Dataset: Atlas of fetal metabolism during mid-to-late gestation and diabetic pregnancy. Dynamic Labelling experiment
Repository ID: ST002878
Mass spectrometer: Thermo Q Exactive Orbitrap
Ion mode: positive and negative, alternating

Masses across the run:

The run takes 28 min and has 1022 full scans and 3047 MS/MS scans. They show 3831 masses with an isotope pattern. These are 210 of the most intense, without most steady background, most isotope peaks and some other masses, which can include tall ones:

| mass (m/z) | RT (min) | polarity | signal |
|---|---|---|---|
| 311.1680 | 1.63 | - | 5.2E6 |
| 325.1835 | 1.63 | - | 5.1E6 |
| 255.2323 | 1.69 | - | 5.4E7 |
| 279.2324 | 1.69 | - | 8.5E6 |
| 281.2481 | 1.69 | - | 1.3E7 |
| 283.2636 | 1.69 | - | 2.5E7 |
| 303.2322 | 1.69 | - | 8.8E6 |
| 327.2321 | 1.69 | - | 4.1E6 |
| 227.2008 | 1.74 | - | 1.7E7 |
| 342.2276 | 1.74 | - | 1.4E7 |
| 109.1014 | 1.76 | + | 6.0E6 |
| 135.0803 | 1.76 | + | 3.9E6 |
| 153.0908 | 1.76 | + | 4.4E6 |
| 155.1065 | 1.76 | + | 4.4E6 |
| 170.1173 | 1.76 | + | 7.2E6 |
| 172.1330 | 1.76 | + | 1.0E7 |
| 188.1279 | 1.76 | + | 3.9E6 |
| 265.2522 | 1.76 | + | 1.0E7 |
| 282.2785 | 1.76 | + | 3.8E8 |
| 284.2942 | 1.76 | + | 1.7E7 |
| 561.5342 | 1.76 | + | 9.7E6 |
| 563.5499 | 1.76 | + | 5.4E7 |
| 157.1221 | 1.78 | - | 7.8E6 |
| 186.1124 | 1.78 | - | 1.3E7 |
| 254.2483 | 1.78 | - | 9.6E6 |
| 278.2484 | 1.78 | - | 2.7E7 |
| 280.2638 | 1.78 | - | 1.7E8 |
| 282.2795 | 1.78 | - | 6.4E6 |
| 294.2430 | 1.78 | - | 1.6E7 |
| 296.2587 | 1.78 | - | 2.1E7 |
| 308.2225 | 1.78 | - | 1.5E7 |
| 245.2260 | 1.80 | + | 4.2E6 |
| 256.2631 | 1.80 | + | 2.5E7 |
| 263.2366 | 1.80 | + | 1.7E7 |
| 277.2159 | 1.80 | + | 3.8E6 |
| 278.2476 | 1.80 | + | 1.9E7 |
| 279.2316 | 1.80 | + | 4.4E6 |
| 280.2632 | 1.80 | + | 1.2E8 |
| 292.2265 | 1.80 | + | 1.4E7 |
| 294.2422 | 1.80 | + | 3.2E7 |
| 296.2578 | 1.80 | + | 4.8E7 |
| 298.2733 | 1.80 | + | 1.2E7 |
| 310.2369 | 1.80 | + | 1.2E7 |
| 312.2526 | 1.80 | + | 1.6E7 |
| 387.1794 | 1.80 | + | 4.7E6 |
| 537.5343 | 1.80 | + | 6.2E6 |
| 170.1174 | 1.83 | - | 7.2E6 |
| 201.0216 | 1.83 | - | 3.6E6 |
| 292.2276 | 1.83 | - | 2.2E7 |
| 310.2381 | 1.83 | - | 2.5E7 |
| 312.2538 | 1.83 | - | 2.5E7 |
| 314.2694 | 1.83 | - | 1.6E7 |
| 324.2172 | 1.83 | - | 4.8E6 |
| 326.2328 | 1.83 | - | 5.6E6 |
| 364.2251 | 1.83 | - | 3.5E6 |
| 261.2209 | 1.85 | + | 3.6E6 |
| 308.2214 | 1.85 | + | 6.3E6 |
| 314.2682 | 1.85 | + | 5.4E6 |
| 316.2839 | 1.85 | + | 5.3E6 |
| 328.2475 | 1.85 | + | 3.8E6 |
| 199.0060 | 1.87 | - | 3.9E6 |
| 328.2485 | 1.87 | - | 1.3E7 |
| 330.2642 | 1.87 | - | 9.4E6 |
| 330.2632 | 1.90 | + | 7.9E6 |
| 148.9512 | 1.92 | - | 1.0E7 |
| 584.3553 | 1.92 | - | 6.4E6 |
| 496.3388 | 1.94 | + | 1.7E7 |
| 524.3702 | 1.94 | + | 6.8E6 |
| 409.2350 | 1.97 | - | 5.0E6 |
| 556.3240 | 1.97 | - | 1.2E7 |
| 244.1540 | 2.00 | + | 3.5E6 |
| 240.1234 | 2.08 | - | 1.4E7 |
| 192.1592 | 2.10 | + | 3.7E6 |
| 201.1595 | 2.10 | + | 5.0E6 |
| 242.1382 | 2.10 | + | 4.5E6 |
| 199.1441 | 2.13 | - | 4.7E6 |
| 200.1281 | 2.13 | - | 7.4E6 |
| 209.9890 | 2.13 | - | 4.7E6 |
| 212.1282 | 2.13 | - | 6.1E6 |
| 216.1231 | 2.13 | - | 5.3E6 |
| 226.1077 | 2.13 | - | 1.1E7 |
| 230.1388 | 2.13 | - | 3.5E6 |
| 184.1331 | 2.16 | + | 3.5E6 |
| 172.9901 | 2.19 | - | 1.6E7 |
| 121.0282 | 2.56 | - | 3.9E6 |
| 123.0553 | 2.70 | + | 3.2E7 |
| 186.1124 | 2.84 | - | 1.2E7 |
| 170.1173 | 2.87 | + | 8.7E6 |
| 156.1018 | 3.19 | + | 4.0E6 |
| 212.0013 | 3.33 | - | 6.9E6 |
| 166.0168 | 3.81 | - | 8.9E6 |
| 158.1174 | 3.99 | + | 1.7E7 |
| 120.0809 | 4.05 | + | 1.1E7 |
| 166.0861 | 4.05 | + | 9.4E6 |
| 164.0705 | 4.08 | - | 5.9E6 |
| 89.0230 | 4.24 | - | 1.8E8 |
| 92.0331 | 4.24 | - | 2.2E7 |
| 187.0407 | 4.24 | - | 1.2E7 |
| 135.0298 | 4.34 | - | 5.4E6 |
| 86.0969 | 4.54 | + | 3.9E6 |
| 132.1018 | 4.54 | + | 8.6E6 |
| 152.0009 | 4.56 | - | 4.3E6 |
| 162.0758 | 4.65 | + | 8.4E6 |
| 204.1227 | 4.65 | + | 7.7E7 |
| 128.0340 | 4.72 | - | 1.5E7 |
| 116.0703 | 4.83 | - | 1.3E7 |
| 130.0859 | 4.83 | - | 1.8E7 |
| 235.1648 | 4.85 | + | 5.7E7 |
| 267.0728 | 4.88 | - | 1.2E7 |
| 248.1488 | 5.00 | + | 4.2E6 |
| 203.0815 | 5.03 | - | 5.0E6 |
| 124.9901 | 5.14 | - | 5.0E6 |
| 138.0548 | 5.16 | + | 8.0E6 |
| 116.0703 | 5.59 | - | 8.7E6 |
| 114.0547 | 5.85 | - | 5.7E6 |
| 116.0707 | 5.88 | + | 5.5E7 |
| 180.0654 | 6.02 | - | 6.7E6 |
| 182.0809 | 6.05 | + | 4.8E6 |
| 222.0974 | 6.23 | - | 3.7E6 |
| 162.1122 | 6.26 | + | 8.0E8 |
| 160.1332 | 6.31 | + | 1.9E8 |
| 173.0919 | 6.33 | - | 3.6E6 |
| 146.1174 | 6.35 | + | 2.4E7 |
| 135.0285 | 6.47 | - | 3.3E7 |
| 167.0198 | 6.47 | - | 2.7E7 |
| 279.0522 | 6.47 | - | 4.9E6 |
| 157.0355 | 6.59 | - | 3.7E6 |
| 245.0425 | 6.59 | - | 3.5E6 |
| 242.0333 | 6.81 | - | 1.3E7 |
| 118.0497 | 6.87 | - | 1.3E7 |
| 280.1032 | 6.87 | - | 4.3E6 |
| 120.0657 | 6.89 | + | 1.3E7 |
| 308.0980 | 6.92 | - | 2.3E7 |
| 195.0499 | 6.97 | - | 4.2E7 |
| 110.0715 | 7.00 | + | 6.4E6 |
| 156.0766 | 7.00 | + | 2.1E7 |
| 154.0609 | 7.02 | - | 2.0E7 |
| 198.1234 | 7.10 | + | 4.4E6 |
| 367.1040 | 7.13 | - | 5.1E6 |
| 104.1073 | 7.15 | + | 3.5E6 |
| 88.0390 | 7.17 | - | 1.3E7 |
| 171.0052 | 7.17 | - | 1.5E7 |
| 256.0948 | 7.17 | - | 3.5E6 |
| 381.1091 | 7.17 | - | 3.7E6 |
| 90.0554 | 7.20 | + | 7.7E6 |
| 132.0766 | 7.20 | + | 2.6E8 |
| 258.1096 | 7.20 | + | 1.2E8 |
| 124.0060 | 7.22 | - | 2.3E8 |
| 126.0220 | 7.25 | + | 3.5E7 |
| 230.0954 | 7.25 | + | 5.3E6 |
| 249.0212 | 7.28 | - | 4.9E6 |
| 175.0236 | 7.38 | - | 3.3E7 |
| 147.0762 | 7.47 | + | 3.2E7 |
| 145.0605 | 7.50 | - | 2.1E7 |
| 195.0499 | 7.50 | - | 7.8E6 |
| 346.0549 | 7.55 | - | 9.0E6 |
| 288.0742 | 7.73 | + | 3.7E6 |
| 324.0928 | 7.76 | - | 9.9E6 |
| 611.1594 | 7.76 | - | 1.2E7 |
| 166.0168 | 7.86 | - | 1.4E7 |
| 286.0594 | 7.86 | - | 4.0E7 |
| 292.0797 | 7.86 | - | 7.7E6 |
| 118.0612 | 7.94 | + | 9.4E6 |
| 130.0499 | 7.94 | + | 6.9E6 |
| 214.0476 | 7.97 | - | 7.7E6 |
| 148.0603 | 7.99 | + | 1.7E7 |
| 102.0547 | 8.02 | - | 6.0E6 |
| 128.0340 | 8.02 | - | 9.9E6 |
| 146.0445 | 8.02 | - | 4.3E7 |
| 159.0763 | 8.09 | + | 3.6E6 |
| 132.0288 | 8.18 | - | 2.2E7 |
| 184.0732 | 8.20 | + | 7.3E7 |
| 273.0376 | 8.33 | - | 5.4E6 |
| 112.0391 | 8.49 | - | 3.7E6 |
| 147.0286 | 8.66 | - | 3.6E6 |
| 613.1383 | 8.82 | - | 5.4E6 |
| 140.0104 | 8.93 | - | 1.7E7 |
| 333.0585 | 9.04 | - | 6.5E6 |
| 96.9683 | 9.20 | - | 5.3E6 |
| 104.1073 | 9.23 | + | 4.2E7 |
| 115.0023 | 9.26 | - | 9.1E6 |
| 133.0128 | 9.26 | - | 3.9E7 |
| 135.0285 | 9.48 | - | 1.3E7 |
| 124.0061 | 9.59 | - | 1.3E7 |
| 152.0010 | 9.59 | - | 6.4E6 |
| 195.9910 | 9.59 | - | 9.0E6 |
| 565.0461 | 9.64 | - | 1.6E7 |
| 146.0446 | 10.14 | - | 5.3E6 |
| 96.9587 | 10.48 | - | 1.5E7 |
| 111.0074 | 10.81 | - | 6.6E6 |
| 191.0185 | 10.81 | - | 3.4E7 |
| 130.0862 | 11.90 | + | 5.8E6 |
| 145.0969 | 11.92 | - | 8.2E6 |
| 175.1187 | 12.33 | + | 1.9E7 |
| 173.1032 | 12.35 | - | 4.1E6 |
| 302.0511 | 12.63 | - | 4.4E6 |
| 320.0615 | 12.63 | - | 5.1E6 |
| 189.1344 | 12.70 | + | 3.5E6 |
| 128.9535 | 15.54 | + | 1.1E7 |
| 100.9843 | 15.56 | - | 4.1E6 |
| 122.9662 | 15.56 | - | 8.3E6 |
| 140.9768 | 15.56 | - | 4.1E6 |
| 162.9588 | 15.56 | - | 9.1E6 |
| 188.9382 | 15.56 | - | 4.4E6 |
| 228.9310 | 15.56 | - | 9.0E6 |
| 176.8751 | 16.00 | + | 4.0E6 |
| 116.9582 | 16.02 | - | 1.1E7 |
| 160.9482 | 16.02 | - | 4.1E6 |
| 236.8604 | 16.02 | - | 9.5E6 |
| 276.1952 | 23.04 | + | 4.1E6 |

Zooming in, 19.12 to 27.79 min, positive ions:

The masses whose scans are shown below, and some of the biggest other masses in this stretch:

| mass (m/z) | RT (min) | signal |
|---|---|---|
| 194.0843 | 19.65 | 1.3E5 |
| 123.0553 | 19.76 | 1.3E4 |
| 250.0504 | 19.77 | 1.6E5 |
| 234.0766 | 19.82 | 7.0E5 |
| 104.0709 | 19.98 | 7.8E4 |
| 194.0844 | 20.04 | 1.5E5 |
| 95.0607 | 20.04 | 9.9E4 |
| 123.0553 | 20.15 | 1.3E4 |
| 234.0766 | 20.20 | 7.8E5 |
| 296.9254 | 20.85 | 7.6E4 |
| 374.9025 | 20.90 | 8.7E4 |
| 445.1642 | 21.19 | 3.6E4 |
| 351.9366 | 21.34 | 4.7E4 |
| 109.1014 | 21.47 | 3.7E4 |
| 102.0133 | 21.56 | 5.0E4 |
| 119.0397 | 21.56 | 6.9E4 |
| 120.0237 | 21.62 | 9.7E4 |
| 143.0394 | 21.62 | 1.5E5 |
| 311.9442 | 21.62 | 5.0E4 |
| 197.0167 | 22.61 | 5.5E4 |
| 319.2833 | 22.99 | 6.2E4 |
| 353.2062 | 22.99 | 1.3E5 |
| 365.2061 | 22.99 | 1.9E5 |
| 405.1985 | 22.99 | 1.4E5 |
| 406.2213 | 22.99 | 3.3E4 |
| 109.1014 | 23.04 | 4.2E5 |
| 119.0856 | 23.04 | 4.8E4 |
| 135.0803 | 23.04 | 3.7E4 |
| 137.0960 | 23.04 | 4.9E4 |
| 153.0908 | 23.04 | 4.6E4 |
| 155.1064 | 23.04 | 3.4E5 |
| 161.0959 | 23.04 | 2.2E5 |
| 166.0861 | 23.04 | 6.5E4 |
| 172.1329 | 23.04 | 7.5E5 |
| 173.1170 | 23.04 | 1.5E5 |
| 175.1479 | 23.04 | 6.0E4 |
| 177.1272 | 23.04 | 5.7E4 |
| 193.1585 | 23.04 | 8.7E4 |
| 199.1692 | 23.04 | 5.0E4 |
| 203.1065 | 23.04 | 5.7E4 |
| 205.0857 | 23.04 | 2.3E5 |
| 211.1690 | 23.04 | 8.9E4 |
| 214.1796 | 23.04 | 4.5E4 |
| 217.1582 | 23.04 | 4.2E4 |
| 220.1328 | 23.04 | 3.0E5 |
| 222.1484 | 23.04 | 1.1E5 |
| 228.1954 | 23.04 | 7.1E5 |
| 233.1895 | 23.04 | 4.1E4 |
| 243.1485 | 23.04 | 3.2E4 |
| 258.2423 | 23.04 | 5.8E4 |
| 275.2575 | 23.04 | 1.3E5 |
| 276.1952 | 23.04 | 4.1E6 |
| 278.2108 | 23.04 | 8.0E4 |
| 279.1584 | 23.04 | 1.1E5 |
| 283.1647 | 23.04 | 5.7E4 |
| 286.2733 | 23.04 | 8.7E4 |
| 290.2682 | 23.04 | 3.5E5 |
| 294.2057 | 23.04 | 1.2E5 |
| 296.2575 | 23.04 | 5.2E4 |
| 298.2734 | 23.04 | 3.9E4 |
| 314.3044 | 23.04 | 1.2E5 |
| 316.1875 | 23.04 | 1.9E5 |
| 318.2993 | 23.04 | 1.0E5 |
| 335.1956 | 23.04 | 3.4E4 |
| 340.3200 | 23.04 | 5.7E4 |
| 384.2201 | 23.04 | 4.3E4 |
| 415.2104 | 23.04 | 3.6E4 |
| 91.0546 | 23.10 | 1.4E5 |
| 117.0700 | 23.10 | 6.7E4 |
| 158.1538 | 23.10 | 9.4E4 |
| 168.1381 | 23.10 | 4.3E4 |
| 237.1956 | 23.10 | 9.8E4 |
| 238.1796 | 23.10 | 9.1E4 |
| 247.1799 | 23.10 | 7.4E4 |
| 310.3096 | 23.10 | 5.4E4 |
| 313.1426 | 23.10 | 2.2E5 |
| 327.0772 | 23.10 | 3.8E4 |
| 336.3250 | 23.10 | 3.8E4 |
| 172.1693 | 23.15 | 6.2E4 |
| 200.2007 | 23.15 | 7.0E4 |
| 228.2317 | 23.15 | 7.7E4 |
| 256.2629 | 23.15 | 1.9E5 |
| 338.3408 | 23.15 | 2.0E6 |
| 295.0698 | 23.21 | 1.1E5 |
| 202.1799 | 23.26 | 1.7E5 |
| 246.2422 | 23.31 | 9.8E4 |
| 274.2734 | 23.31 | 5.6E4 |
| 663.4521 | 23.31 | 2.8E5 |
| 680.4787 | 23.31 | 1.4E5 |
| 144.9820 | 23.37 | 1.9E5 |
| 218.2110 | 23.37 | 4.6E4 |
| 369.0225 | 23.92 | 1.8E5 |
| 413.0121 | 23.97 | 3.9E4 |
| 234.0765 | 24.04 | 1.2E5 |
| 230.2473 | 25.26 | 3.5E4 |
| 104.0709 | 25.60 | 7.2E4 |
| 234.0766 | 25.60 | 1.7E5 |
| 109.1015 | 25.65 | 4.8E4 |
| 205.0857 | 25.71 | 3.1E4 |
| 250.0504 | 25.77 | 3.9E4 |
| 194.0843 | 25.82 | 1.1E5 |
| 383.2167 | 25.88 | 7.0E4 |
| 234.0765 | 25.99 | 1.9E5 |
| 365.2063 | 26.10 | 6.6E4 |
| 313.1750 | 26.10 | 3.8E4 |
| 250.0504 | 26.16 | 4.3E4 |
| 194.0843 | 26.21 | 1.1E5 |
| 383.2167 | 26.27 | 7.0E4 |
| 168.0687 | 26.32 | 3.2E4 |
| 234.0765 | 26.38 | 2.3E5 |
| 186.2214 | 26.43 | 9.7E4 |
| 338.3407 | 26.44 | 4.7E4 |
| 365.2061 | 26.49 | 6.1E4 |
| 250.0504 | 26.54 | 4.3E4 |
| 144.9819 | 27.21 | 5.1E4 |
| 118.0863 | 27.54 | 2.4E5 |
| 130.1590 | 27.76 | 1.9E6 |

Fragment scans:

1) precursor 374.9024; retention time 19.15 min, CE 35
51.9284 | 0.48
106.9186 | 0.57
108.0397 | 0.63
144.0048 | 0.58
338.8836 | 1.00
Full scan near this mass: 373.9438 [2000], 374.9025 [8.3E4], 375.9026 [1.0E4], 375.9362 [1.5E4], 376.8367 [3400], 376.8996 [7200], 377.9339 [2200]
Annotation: Reads as inorganic or metal-containing ion. Estimated probability 0.65.

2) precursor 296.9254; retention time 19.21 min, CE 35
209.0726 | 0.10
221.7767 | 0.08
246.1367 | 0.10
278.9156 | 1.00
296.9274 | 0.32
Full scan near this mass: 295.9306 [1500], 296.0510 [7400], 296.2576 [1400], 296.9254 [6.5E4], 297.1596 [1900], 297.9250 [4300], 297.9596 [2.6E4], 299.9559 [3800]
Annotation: Reads as inorganic or metal-containing ion. Estimated probability 0.65.

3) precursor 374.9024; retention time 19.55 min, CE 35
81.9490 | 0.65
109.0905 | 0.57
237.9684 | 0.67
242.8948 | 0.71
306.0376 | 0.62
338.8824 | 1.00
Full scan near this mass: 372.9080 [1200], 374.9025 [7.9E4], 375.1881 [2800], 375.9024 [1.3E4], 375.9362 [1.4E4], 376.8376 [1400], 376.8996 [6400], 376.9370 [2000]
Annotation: Reads as inorganic or metal-containing ion. Estimated probability 0.65.

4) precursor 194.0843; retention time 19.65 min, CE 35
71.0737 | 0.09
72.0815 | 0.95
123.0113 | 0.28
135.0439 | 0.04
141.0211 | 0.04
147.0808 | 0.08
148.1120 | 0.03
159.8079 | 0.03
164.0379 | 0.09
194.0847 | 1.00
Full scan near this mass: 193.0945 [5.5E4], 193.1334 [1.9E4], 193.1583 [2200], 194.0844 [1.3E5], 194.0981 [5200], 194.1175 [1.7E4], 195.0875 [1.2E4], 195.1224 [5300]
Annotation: Best ion formula, uncertain: C7H16NO3S+. Estimated probability 0.77.
Peak formulas, by exact mass:
72.0815 C4H10N+
123.0113 C3H7O3S+
164.0379 C5H10NO3S+
194.0847 C7H16NO3S+ precursor

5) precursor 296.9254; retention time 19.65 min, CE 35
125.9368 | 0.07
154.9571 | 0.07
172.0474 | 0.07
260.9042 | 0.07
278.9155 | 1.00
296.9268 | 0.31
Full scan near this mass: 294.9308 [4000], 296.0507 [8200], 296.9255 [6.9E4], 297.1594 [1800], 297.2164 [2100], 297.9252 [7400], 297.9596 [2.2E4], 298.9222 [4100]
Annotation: Reads as inorganic or metal-containing ion. Estimated probability 0.65.

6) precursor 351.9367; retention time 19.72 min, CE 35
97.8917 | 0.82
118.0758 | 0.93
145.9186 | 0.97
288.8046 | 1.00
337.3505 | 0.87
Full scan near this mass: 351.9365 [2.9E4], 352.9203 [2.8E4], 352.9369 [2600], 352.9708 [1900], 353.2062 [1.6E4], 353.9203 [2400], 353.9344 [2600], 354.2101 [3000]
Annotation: Reads as inorganic or metal-containing ion. Estimated probability 0.65.

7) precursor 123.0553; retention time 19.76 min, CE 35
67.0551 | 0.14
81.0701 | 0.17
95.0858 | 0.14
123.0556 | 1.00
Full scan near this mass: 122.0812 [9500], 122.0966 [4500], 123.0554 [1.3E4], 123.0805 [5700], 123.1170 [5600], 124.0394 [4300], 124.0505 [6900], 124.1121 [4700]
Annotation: Ion formula C6H7N2O+; adduct and structure open. A better scan would help confirm this.

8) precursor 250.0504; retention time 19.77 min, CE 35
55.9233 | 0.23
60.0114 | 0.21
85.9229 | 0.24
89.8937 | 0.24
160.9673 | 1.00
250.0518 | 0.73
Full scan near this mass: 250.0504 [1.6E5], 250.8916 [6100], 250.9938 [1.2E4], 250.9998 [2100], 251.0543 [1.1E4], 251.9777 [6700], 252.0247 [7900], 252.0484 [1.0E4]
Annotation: Reads as inorganic or metal-containing ion. Estimated probability 0.65.

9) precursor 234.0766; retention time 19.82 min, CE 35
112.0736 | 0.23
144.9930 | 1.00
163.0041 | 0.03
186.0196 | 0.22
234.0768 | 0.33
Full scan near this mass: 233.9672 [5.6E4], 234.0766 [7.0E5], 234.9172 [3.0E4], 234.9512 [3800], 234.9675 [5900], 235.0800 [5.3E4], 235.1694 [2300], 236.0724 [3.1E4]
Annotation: Tentatively C[N+](C)(CCO)CCCS(=O)(=O)[O-] (C7H17NO4S, [M+Na]+). Estimated probability 0.53. Likely class: Organic sulfonic acids and derivatives.
Possible structures for C7H17NO4S [M+Na]+ (probability):
C[N+](C)(CCO)CCCS(=O)(=O)[O-]: 0.53
none of these: 0.47
Peak formulas, by exact mass:
112.0736 C4H11NNaO+
144.9930 C3H6NaO3S+
234.0768 C7H17NNaO4S+ precursor

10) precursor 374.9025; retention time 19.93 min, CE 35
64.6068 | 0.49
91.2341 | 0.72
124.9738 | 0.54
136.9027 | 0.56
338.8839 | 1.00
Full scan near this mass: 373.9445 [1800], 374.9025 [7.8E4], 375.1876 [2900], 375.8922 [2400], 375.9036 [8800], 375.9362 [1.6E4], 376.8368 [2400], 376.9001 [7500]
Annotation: Reads as inorganic or metal-containing ion. A better scan would help confirm this. Estimated probability 0.78.

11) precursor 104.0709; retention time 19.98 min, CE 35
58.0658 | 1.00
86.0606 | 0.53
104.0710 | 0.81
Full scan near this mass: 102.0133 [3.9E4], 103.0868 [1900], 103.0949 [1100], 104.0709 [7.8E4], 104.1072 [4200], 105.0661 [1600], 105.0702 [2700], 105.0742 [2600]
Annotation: [M+H]+ of C4H9NO2; a weak lead is 3-aminoisobutanoic acid, CC(CN)C(=O)O or something close to it. Estimated probability 0.58.
Possible structures for C4H9NO2 [M+H]+ (probability):
3-aminoisobutanoic acid, CC(CN)C(=O)O: 0.50
none of these: 0.50
Peak formulas, by exact mass:
58.0658 C3H8N+
86.0606 C4H8NO+
104.0710 C4H10NO2+ precursor

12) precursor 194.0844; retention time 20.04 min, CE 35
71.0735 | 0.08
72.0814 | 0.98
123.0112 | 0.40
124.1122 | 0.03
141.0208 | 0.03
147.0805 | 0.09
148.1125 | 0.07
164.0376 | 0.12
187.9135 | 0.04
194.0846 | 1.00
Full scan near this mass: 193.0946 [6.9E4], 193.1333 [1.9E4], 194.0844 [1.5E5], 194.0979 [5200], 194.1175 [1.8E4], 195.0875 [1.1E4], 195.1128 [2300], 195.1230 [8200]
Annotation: Best ion formula, uncertain: C7H16NO3S+. Estimated probability 0.77.
Peak formulas, by exact mass:
72.0814 C4H10N+
123.0112 C3H7O3S+
164.0376 C5H10NO3S+
194.0846 C7H16NO3S+ precursor

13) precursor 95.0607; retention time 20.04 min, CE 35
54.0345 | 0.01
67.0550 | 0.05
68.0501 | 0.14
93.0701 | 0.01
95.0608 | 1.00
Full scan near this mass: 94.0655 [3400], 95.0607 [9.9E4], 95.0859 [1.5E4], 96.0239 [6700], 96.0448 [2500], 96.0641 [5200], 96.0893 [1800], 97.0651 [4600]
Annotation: Likely formula C5H6N2 ([M+H]+, ion C5H7N2+). Estimated probability 0.75.
Possible structures for C5H6N2 [M+H]+ (probability):
2-methylpyrazine, Cc1cnccn1: 0.18
1-Vinylimidazole, C=Cn1ccnc1: 0.07
none of these: 0.75
Peak formulas, by exact mass:
54.0345 C3H4N+
68.0501 C4H6N+
95.0608 C5H7N2+ precursor

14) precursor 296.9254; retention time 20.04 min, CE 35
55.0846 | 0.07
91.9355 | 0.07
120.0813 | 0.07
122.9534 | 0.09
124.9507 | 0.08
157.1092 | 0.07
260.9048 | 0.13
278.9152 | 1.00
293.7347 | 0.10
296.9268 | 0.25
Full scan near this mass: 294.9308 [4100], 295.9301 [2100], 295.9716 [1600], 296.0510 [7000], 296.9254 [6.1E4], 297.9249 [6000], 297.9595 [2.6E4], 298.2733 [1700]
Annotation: Reads as inorganic or metal-containing ion. Estimated probability 0.65.

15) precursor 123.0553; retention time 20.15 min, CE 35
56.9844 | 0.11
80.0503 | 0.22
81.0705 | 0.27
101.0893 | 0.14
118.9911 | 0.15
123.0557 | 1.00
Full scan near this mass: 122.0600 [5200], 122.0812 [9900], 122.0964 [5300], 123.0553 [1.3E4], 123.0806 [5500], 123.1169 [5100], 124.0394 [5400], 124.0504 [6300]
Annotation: Best ion formula, uncertain: C6H7N2O+. The spectrum may be mixed.

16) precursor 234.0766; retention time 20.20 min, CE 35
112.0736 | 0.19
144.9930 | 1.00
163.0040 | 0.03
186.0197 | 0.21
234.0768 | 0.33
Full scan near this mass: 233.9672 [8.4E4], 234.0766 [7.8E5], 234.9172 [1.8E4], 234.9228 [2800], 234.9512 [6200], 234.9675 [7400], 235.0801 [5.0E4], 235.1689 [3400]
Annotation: Tentatively C[N+](C)(CCO)CCCS(=O)(=O)[O-] (C7H17NO4S, [M+Na]+). Estimated probability 0.53.
Possible structures for C7H17NO4S [M+Na]+ (probability):
C[N+](C)(CCO)CCCS(=O)(=O)[O-]: 0.53
none of these: 0.47
Peak formulas, by exact mass:
112.0736 C4H11NNaO+
144.9930 C3H6NaO3S+
234.0768 C7H17NNaO4S+ precursor

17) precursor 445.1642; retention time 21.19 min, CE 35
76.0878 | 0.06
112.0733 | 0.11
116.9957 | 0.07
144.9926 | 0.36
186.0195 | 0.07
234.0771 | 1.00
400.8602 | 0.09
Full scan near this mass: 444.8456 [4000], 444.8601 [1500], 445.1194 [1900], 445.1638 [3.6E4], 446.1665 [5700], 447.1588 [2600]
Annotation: Best ion formula, uncertain: C14H34N2NaO8S2+. Estimated probability 0.69.
Peak formulas, by exact mass:
112.0733 C4H11NNaO+

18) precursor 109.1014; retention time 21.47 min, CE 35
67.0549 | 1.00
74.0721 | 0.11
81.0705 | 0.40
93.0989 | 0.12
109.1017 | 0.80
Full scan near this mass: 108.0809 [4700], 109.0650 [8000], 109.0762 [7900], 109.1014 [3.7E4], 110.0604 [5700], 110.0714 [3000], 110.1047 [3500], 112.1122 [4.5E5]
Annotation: Best ion formula, uncertain: C8H13+. Estimated probability 0.55.
Peak formulas, by exact mass:
67.0549 C5H7+
81.0705 C6H9+
109.1017 C8H13+ precursor

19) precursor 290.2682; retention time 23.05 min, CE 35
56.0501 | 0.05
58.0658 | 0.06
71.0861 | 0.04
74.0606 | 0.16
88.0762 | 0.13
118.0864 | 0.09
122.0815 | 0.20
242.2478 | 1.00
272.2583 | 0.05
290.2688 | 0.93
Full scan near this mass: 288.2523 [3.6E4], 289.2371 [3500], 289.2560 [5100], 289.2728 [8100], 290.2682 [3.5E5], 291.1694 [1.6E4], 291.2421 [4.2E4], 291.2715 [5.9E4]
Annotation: Likely formula C16H35NO3 ([M+H]+, ion C16H36NO3+). Estimated probability 0.89. Likely class: Organonitrogen compounds.
Possible structures for C16H35NO3 [M+H]+ (probability):
N,N-bis(2-hydroxyethyl)dodecan-1-amine oxide, CCCCCCCCCCCC[N+]([O-])(CCO)CCO: 0.49
none of these: 0.51
Peak formulas, by exact mass:
56.0501 C3H6N+
58.0658 C3H8N+
71.0861 C5H11+
74.0606 C3H8NO+
88.0762 C4H10NO+
118.0864 C5H12NO2+
122.0815 C4H12NO3+
242.2478 C15H32NO+
272.2583 C16H34NO2+
290.2688 C16H36NO3+ precursor

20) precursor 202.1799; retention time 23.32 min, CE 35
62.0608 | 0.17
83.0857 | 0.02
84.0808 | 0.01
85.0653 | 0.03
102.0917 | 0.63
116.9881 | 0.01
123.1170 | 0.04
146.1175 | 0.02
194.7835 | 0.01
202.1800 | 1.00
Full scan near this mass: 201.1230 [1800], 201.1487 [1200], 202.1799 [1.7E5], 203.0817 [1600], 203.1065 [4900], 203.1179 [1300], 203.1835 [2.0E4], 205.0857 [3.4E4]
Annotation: [M+H]+ of 4-Hydroxy-1-(2-hydroxyethyl)-2,2,6,6-tetramethylpiperidine (C11H23NO2); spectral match. CC1(C)CC(O)CC(C)(C)N1CCO.
Peak formulas, by exact mass:
62.0608 C2H8NO+
83.0857 C6H11+
84.0808 C5H10N+ tetrahydropyridinium (piperidine type)
85.0653 C5H9O+
102.0917 C5H12NO+
123.1170 C9H15+
146.1175 C7H16NO2+
202.1800 C11H24NO2+ precursor

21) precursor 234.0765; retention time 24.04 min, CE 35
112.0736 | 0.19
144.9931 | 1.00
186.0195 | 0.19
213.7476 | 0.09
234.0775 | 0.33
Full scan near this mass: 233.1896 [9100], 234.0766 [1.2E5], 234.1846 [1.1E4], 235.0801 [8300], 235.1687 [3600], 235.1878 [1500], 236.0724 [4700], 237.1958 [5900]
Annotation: Ion formula C7H17NNaO4S+; adduct and structure open. Estimated probability 0.91.
Possible structures for C7H17NO4S [M+Na]+ (probability):
C[N+](C)(CCO)CCCS(=O)(=O)[O-]: 0.11
none of these: 0.89
Peak formulas, by exact mass:
112.0736 C4H11NNaO+
144.9931 C3H6NaO3S+
234.0775 C7H17NNaO4S+ precursor

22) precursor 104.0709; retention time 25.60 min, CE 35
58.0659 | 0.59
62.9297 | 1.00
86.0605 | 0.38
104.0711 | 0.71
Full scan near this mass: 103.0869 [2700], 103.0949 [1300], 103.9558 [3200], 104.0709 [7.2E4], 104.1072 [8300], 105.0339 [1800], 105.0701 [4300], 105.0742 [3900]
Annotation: Likely formula C4H9NO2 ([M+H]+, ion C4H10NO2+).

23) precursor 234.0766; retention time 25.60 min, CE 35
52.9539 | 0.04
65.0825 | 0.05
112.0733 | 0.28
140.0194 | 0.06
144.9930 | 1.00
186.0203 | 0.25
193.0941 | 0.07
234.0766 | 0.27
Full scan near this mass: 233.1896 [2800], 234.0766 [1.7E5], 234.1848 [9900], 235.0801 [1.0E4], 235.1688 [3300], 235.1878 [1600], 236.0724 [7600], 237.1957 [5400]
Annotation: Tentatively C[N+](C)(CCO)CCCS(=O)(=O)[O-] (C7H17NO4S, [M+Na]+). Estimated probability 0.51. Likely class: Organic sulfonic acids and derivatives.
Possible structures for C7H17NO4S [M+Na]+ (probability):
C[N+](C)(CCO)CCCS(=O)(=O)[O-]: 0.51
none of these: 0.49
Peak formulas, by exact mass:
112.0733 C4H11NNaO+
144.9930 C3H6NaO3S+
234.0766 C7H17NNaO4S+ precursor

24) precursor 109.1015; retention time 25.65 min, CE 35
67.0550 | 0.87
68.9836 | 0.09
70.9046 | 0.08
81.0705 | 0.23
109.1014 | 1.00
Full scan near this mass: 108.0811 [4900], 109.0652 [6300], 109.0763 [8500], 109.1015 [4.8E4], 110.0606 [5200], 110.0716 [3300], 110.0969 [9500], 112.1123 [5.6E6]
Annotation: Ion formula C8H13+; adduct and structure open. A better scan would help confirm this. Estimated probability 0.98.
Peak formulas, by exact mass:
67.0550 C5H7+
81.0705 C6H9+
109.1014 C8H13+ precursor

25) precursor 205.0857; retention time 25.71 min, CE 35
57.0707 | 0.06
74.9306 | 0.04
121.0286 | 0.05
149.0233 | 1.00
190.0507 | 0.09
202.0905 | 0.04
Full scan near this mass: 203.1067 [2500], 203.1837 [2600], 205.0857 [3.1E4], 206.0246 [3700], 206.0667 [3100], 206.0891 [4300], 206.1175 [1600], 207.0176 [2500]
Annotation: [M+H-H2O]+ of C12H14O4; probably Monobutyl phthalate, CCCCOC(=O)c1ccccc1C(=O)O or a near isomer. Estimated probability 0.86. Likely class: Benzene and substituted derivatives.
Possible structures for C12H14O4 [M+H-H2O]+ (probability):
Monobutyl phthalate, CCCCOC(=O)c1ccccc1C(=O)O: 0.41
none of these: 0.59
Peak formulas, by exact mass:
57.0707 C4H9+
121.0286 C7H5O2+
149.0233 C8H5O3+

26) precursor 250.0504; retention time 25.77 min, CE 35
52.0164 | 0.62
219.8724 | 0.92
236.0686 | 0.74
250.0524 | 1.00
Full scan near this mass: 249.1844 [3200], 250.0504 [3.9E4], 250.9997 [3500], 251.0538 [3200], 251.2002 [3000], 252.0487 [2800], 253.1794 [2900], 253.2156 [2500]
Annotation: Ion formula C7H17KNO4S+; adduct and structure open. This ion alone may not settle the call.

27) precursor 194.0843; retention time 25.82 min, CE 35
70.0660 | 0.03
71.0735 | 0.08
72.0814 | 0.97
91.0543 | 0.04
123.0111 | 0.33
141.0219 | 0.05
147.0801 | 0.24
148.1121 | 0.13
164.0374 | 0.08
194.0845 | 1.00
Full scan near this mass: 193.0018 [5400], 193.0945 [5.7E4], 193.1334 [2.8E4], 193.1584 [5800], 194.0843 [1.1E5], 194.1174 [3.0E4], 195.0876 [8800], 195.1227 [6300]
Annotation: Best ion formula, uncertain: C7H16NO3S+. Estimated probability 0.77.
Peak formulas, by exact mass:
72.0814 C4H10N+
91.0543 C7H7+
123.0111 C3H7O3S+
164.0374 C5H10NO3S+
194.0845 C7H16NO3S+ precursor

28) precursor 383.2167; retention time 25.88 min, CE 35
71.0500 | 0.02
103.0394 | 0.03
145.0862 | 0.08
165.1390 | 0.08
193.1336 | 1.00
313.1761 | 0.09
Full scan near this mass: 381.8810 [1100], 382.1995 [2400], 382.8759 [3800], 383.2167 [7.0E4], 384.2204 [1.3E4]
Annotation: Tentative formulas, best first: C19H31N2O6+, score 0.87. The first would be C19H30N2O6 as [M+H]+. If C19H31N2O6+: fragments: 313.1761 C15H25N2O5+, 193.1336 C11H17N2O+, 165.1390 C10H17N2+, 145.0862 C7H13O3+. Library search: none.

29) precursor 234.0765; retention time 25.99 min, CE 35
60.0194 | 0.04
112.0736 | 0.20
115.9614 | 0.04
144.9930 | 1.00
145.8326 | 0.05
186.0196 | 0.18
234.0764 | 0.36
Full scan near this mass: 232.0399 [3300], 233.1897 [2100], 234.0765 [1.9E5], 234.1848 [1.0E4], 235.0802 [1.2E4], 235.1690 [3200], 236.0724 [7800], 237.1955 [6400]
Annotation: Tentatively C[N+](C)(CCO)CCCS(=O)(=O)[O-] (C7H17NO4S, [M+Na]+). Estimated probability 0.52. Likely class: Organic sulfonic acids and derivatives.
Possible structures for C7H17NO4S [M+Na]+ (probability):
C[N+](C)(CCO)CCCS(=O)(=O)[O-]: 0.52
none of these: 0.48
Peak formulas, by exact mass:
112.0736 C4H11NNaO+
144.9930 C3H6NaO3S+
234.0764 C7H17NNaO4S+ precursor

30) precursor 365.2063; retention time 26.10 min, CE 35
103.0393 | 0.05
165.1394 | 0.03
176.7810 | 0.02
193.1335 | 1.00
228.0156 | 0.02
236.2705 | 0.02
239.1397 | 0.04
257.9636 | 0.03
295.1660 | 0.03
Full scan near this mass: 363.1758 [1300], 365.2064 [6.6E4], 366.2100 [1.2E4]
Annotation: Tentative formulas, best first: C19H29N2O5+, score 0.69. The first would be C19H28N2O5 as [M+H]+. If C19H29N2O5+: fragments: 193.1335 C11H17N2O+, 103.0393 C4H7O3+. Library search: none.

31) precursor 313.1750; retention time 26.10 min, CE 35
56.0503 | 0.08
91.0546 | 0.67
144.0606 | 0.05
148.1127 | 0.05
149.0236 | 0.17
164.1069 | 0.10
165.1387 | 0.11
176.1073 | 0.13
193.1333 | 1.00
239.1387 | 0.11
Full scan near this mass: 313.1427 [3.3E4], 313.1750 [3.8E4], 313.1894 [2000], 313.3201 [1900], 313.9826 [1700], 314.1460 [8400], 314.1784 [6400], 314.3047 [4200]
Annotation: Tentative formulas, best first: C15H25N2O5+, score 0.89. The first would be C15H24N2O5 as [M+H]+. If C15H25N2O5+: fragment formulas: 239.1387 C12H19N2O3+, 193.1333 C11H17N2O+, 176.1073 C11H14NO+, 165.1387 C10H17N2+, 164.1069 C10H14NO+, 149.0236 C8H5O3+, 148.1127 C10H14N+, 91.0546 C7H7+, 56.0503 C3H6N+. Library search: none.

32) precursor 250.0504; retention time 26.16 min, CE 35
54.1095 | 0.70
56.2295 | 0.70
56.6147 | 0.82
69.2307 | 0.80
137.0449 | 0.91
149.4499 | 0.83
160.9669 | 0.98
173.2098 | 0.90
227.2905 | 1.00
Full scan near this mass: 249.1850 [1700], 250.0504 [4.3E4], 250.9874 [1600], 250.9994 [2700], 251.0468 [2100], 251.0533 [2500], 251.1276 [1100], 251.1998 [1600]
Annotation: Ion formula C7H17KNO4S+; adduct and structure open. This ion alone may not settle the call. Much of the strong signal is not assigned to this ion.

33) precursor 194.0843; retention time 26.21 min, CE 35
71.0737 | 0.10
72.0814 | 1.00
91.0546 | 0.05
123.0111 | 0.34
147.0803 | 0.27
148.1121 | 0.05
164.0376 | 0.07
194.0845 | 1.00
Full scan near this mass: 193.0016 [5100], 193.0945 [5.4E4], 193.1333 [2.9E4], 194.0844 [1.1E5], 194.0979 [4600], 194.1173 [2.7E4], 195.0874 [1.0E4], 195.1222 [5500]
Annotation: Best ion formula, uncertain: C7H16NO3S+. Estimated probability 0.77.
Peak formulas, by exact mass:
72.0814 C4H10N+
91.0546 C7H7+
123.0111 C3H7O3S+
164.0376 C5H10NO3S+
194.0845 C7H16NO3S+ precursor

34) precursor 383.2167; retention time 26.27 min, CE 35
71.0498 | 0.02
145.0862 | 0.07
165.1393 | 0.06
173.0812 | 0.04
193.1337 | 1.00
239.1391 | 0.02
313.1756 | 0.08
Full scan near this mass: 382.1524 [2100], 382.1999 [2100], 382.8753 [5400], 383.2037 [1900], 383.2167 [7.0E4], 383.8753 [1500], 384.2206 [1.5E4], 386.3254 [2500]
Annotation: Tentative formulas, best first: C19H31N2O6+, score 0.85. The first would be C19H30N2O6 as [M+H]+. If C19H31N2O6+: fragment formulas: 313.1756 C15H25N2O5+, 193.1337 C11H17N2O+, 165.1393 C10H17N2+, 145.0862 C7H13O3+. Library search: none.

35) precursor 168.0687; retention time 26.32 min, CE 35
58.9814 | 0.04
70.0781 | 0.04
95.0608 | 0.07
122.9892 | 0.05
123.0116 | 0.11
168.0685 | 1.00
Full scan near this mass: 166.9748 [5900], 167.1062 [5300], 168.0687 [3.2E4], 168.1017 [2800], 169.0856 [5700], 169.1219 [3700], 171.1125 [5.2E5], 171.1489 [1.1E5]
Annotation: Ion formula C5H14NO3S+; adduct and structure open. May be an in-source fragment.

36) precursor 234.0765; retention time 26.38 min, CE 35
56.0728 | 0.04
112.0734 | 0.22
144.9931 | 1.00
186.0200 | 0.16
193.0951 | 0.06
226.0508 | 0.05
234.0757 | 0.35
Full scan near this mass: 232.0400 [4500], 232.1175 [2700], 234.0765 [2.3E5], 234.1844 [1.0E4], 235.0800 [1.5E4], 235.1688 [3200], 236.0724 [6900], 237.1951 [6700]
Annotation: Tentatively C[N+](C)(CCO)CCCS(=O)(=O)[O-] (C7H17NO4S, [M+Na]+). Estimated probability 0.52. Likely class: Organic sulfonic acids and derivatives.
Possible structures for C7H17NO4S [M+Na]+ (probability):
C[N+](C)(CCO)CCCS(=O)(=O)[O-]: 0.52
none of these: 0.48
Peak formulas, by exact mass:
112.0734 C4H11NNaO+
144.9931 C3H6NaO3S+
234.0757 C7H17NNaO4S+ precursor

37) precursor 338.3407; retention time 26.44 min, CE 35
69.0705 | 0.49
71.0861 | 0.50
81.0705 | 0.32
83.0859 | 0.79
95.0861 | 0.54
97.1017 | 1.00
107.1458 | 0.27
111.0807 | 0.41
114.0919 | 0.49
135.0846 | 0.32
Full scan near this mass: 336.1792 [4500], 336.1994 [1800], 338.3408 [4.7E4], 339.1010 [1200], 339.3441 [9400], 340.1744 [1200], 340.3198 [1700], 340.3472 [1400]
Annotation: Likely the lipid FA 22:1 amide (C22H43NO, [M+H]+). Estimated probability 0.83.
Peak formulas, by exact mass:
69.0705 C5H9+
71.0861 C5H11+
81.0705 C6H9+
83.0859 C6H11+
95.0861 C7H11+
97.1017 C7H13+
111.0807 C7H11O+
114.0919 C6H12NO+

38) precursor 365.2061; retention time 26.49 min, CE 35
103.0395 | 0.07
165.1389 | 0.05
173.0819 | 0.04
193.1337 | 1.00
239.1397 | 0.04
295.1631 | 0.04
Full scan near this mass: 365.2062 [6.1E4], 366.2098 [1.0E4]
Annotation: Tentative formulas, best first: C19H29N2O5+, score 0.86. The first would be C19H28N2O5 as [M+H]+. If C19H29N2O5+: assigned ions: 193.1337 C11H17N2O+, 165.1389 C10H17N2+, 103.0395 C4H7O3+. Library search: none.

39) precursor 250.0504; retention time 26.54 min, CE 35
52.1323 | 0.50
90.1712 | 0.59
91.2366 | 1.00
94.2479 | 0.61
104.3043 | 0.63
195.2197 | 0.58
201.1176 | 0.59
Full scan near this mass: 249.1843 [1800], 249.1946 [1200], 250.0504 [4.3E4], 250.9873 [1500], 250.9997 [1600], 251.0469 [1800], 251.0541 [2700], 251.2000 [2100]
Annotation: Ion formula C7H17KNO4S+; adduct and structure open. This ion alone may not settle the call. Much of the strong signal is not assigned to this ion.

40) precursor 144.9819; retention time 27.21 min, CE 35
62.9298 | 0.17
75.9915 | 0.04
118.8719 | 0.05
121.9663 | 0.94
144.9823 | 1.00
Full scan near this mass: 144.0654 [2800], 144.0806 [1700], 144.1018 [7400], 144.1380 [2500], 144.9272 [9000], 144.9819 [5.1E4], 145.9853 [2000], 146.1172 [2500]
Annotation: Reads as inorganic or metal-containing ion. Estimated probability 0.65.

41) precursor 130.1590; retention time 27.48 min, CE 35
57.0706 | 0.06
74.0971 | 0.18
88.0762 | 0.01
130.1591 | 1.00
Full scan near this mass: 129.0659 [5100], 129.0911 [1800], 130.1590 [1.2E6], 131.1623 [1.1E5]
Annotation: Ion formula C8H20N+; adduct and structure open. Estimated probability 1.00. Likely class: Organonitrogen compounds.
Peak formulas, by exact mass:
57.0706 C4H9+
74.0971 C4H12N+
130.1591 C8H20N+ precursor

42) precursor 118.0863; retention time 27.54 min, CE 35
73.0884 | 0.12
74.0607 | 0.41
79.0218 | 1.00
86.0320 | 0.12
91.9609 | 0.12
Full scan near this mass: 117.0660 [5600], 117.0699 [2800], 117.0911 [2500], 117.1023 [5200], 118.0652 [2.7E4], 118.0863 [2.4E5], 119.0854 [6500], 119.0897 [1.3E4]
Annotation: Ion formula C5H12NO2+; adduct and structure open. Much of the strong signal is not assigned to this ion.

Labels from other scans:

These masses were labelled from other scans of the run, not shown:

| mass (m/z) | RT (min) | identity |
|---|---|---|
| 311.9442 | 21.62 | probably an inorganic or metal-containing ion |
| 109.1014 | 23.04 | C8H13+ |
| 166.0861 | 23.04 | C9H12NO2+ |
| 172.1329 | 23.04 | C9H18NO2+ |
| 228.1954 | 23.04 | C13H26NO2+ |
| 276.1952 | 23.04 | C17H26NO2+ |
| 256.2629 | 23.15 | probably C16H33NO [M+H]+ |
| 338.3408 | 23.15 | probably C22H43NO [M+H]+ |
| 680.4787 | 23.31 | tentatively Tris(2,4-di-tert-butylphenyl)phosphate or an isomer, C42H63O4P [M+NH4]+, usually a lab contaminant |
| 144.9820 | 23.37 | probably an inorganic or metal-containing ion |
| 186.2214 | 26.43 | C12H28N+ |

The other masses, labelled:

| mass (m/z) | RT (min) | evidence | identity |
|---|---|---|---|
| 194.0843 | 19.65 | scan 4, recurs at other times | tentatively C7H16NO3S+ (perhaps background, or a peak's tail) |
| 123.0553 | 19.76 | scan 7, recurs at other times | probably C6H7N2O+ (perhaps background, or a peak's tail) |
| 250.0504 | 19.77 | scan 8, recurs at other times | probably an inorganic or metal-containing ion (perhaps background, or a peak's tail) |
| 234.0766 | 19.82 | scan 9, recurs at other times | tentatively C[N+](C)(CCO)CCCS(=O)(=O)[O-], C7H17NO4S [M+Na]+, usually a lab contaminant (perhaps background, or a peak's tail) |
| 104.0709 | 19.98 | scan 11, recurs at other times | tentatively 3-aminoisobutanoic acid or an isomer, C4H9NO2 [M+H]+ (perhaps background, or a peak's tail) |
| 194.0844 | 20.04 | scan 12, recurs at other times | tentatively C7H16NO3S+ (perhaps background, or a peak's tail) |
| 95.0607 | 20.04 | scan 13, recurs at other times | probably C5H6N2 [M+H]+ (perhaps background, or a peak's tail) |
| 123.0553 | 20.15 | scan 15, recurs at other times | tentatively C6H7N2O+ (the spectrum may be mixed) (perhaps background, or a peak's tail) |
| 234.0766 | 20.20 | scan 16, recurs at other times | tentatively C[N+](C)(CCO)CCCS(=O)(=O)[O-], C7H17NO4S [M+Na]+, usually a lab contaminant (perhaps background, or a peak's tail) |
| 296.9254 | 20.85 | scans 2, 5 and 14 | probably an inorganic or metal-containing ion |
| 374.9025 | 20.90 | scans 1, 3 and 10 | probably an inorganic or metal-containing ion |
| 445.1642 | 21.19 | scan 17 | tentatively C14H34N2NaO8S2+ |
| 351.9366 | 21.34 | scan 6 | probably an inorganic or metal-containing ion |
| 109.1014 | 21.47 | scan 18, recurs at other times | tentatively C8H13+ (perhaps background, or a peak's tail) |
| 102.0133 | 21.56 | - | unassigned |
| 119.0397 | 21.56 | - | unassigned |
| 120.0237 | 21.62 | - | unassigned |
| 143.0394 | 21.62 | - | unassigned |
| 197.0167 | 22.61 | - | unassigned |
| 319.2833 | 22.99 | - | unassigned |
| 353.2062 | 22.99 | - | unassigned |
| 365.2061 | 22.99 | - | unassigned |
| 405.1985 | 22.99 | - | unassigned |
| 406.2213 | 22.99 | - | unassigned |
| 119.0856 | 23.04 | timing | probably [M+H-2H2O]+ of the molecule that gives 172.1329 (C9H14O2) |
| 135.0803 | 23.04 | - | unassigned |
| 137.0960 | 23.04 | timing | probably [M+H-H2O]+ of the molecule that gives 172.1329 (C9H14O2) |
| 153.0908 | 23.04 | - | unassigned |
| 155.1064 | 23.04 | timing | probably [M+H]+ of the molecule that gives 172.1329 (C9H14O2) |
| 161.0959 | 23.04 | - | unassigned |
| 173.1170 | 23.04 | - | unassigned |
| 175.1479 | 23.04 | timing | probably [M+H-2H2O]+ of the molecule that gives 228.1954 (C13H22O2) |
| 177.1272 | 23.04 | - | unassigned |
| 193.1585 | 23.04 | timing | probably [M+H-H2O]+ of the molecule that gives 228.1954 (C13H22O2) |
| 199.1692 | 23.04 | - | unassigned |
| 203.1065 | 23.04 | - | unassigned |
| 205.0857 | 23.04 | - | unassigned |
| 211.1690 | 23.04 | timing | probably [M+H]+ of the molecule that gives 228.1954 (C13H22O2) |
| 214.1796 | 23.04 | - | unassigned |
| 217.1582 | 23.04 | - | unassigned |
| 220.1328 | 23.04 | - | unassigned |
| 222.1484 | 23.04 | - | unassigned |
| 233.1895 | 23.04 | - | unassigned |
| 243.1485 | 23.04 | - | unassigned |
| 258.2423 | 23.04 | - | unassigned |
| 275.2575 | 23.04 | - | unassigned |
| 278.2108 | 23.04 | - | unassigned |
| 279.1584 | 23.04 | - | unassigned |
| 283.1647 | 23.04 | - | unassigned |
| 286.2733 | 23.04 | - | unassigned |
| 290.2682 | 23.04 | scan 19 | probably C16H35NO3 [M+H]+ |
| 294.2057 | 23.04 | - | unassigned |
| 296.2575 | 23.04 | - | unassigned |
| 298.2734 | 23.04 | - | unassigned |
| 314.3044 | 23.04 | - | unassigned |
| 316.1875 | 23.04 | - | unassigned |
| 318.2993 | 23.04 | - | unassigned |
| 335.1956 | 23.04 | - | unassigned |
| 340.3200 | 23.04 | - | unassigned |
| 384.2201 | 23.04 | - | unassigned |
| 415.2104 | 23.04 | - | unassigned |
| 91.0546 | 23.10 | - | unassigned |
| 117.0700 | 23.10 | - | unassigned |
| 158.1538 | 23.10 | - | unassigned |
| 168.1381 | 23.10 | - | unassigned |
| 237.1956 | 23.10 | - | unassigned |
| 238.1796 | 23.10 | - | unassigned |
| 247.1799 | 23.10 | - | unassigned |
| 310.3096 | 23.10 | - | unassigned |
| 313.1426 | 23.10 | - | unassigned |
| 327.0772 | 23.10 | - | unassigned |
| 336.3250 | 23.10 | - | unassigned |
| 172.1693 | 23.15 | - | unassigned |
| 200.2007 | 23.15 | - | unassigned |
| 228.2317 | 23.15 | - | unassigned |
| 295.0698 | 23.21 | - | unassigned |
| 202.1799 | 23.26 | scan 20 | putatively 4-Hydroxy-1-(2-hydroxyethyl)-2,2,6,6-tetramethylpiperidine, C11H23NO2 [M+H]+, usually a lab contaminant |
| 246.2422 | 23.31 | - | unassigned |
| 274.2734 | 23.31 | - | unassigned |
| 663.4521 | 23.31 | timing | probably [M+H]+ of the molecule that gives 680.4787 (tentatively Tris(2,4-di-tert-butylphenyl)phosphate or an isomer), usually a lab contaminant |
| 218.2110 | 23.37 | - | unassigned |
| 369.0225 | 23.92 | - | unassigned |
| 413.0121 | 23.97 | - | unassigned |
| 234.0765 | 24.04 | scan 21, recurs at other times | C7H17NNaO4S+ (perhaps background, or a peak's tail) |
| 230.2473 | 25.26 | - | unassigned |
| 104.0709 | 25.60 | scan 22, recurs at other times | probably C4H9NO2 [M+H]+ (perhaps background, or a peak's tail) |
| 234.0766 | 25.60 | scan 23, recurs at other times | tentatively C[N+](C)(CCO)CCCS(=O)(=O)[O-], C7H17NO4S [M+Na]+, usually a lab contaminant (perhaps background, or a peak's tail) |
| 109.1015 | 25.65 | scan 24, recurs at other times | probably C8H13+ (perhaps background, or a peak's tail) |
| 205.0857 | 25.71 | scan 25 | likely Monobutyl phthalate or an isomer, C12H14O4 [M+H-H2O]+, usually a lab contaminant |
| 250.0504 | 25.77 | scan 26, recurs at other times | probably C7H17KNO4S+ (perhaps background, or a peak's tail) |
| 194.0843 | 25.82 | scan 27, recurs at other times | tentatively C7H16NO3S+ (perhaps background, or a peak's tail) |
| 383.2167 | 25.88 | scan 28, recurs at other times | unassigned (perhaps background, or a peak's tail) |
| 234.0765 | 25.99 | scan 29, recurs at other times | tentatively C[N+](C)(CCO)CCCS(=O)(=O)[O-], C7H17NO4S [M+Na]+, usually a lab contaminant (perhaps background, or a peak's tail) |
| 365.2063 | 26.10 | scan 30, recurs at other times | unassigned (perhaps background, or a peak's tail) |
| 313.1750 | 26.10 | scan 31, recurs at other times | unassigned (perhaps background, or a peak's tail) |
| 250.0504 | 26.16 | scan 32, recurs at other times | probably C7H17KNO4S+ (the spectrum may be mixed) (perhaps background, or a peak's tail) |
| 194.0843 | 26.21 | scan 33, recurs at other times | tentatively C7H16NO3S+ (perhaps background, or a peak's tail) |
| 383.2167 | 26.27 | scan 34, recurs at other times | unassigned (perhaps background, or a peak's tail) |
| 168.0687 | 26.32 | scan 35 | probably C5H14NO3S+ |
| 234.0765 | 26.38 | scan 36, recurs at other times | tentatively C[N+](C)(CCO)CCCS(=O)(=O)[O-], C7H17NO4S [M+Na]+, usually a lab contaminant (perhaps background, or a peak's tail) |
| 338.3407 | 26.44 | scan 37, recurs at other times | likely FA 22:1 amide, C22H43NO [M+H]+, usually a lab contaminant (perhaps background, or a peak's tail) |
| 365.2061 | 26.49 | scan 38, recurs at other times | unassigned (perhaps background, or a peak's tail) |
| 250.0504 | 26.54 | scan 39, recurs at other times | probably C7H17KNO4S+ (the spectrum may be mixed) (perhaps background, or a peak's tail) |
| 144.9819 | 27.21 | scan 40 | probably an inorganic or metal-containing ion |
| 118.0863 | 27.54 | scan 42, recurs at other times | probably C5H12NO2+ (the spectrum may be mixed) (perhaps background, or a peak's tail) |
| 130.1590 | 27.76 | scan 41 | C8H20N+ |

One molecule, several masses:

- At 23.04 min, 4 masses probably come from one molecule, C9H14O2: 172.1329 [M+NH4]+, 155.1064 [M+H]+, 137.0960 [M+H-H2O]+ and 119.0856 [M+H-2H2O]+.
- At 23.04 min, 4 masses probably come from one molecule, C13H22O2: 228.1954 [M+NH4]+, 211.1690 [M+H]+, 193.1585 [M+H-H2O]+ and 175.1479 [M+H-2H2O]+.
- At 23.31 min, 2 masses probably come from one molecule, tentatively Tris(2,4-di-tert-butylphenyl)phosphate or an isomer (C42H63O4P), usually a lab contaminant: 680.4787 [M+NH4]+ and 663.4521 [M+H]+.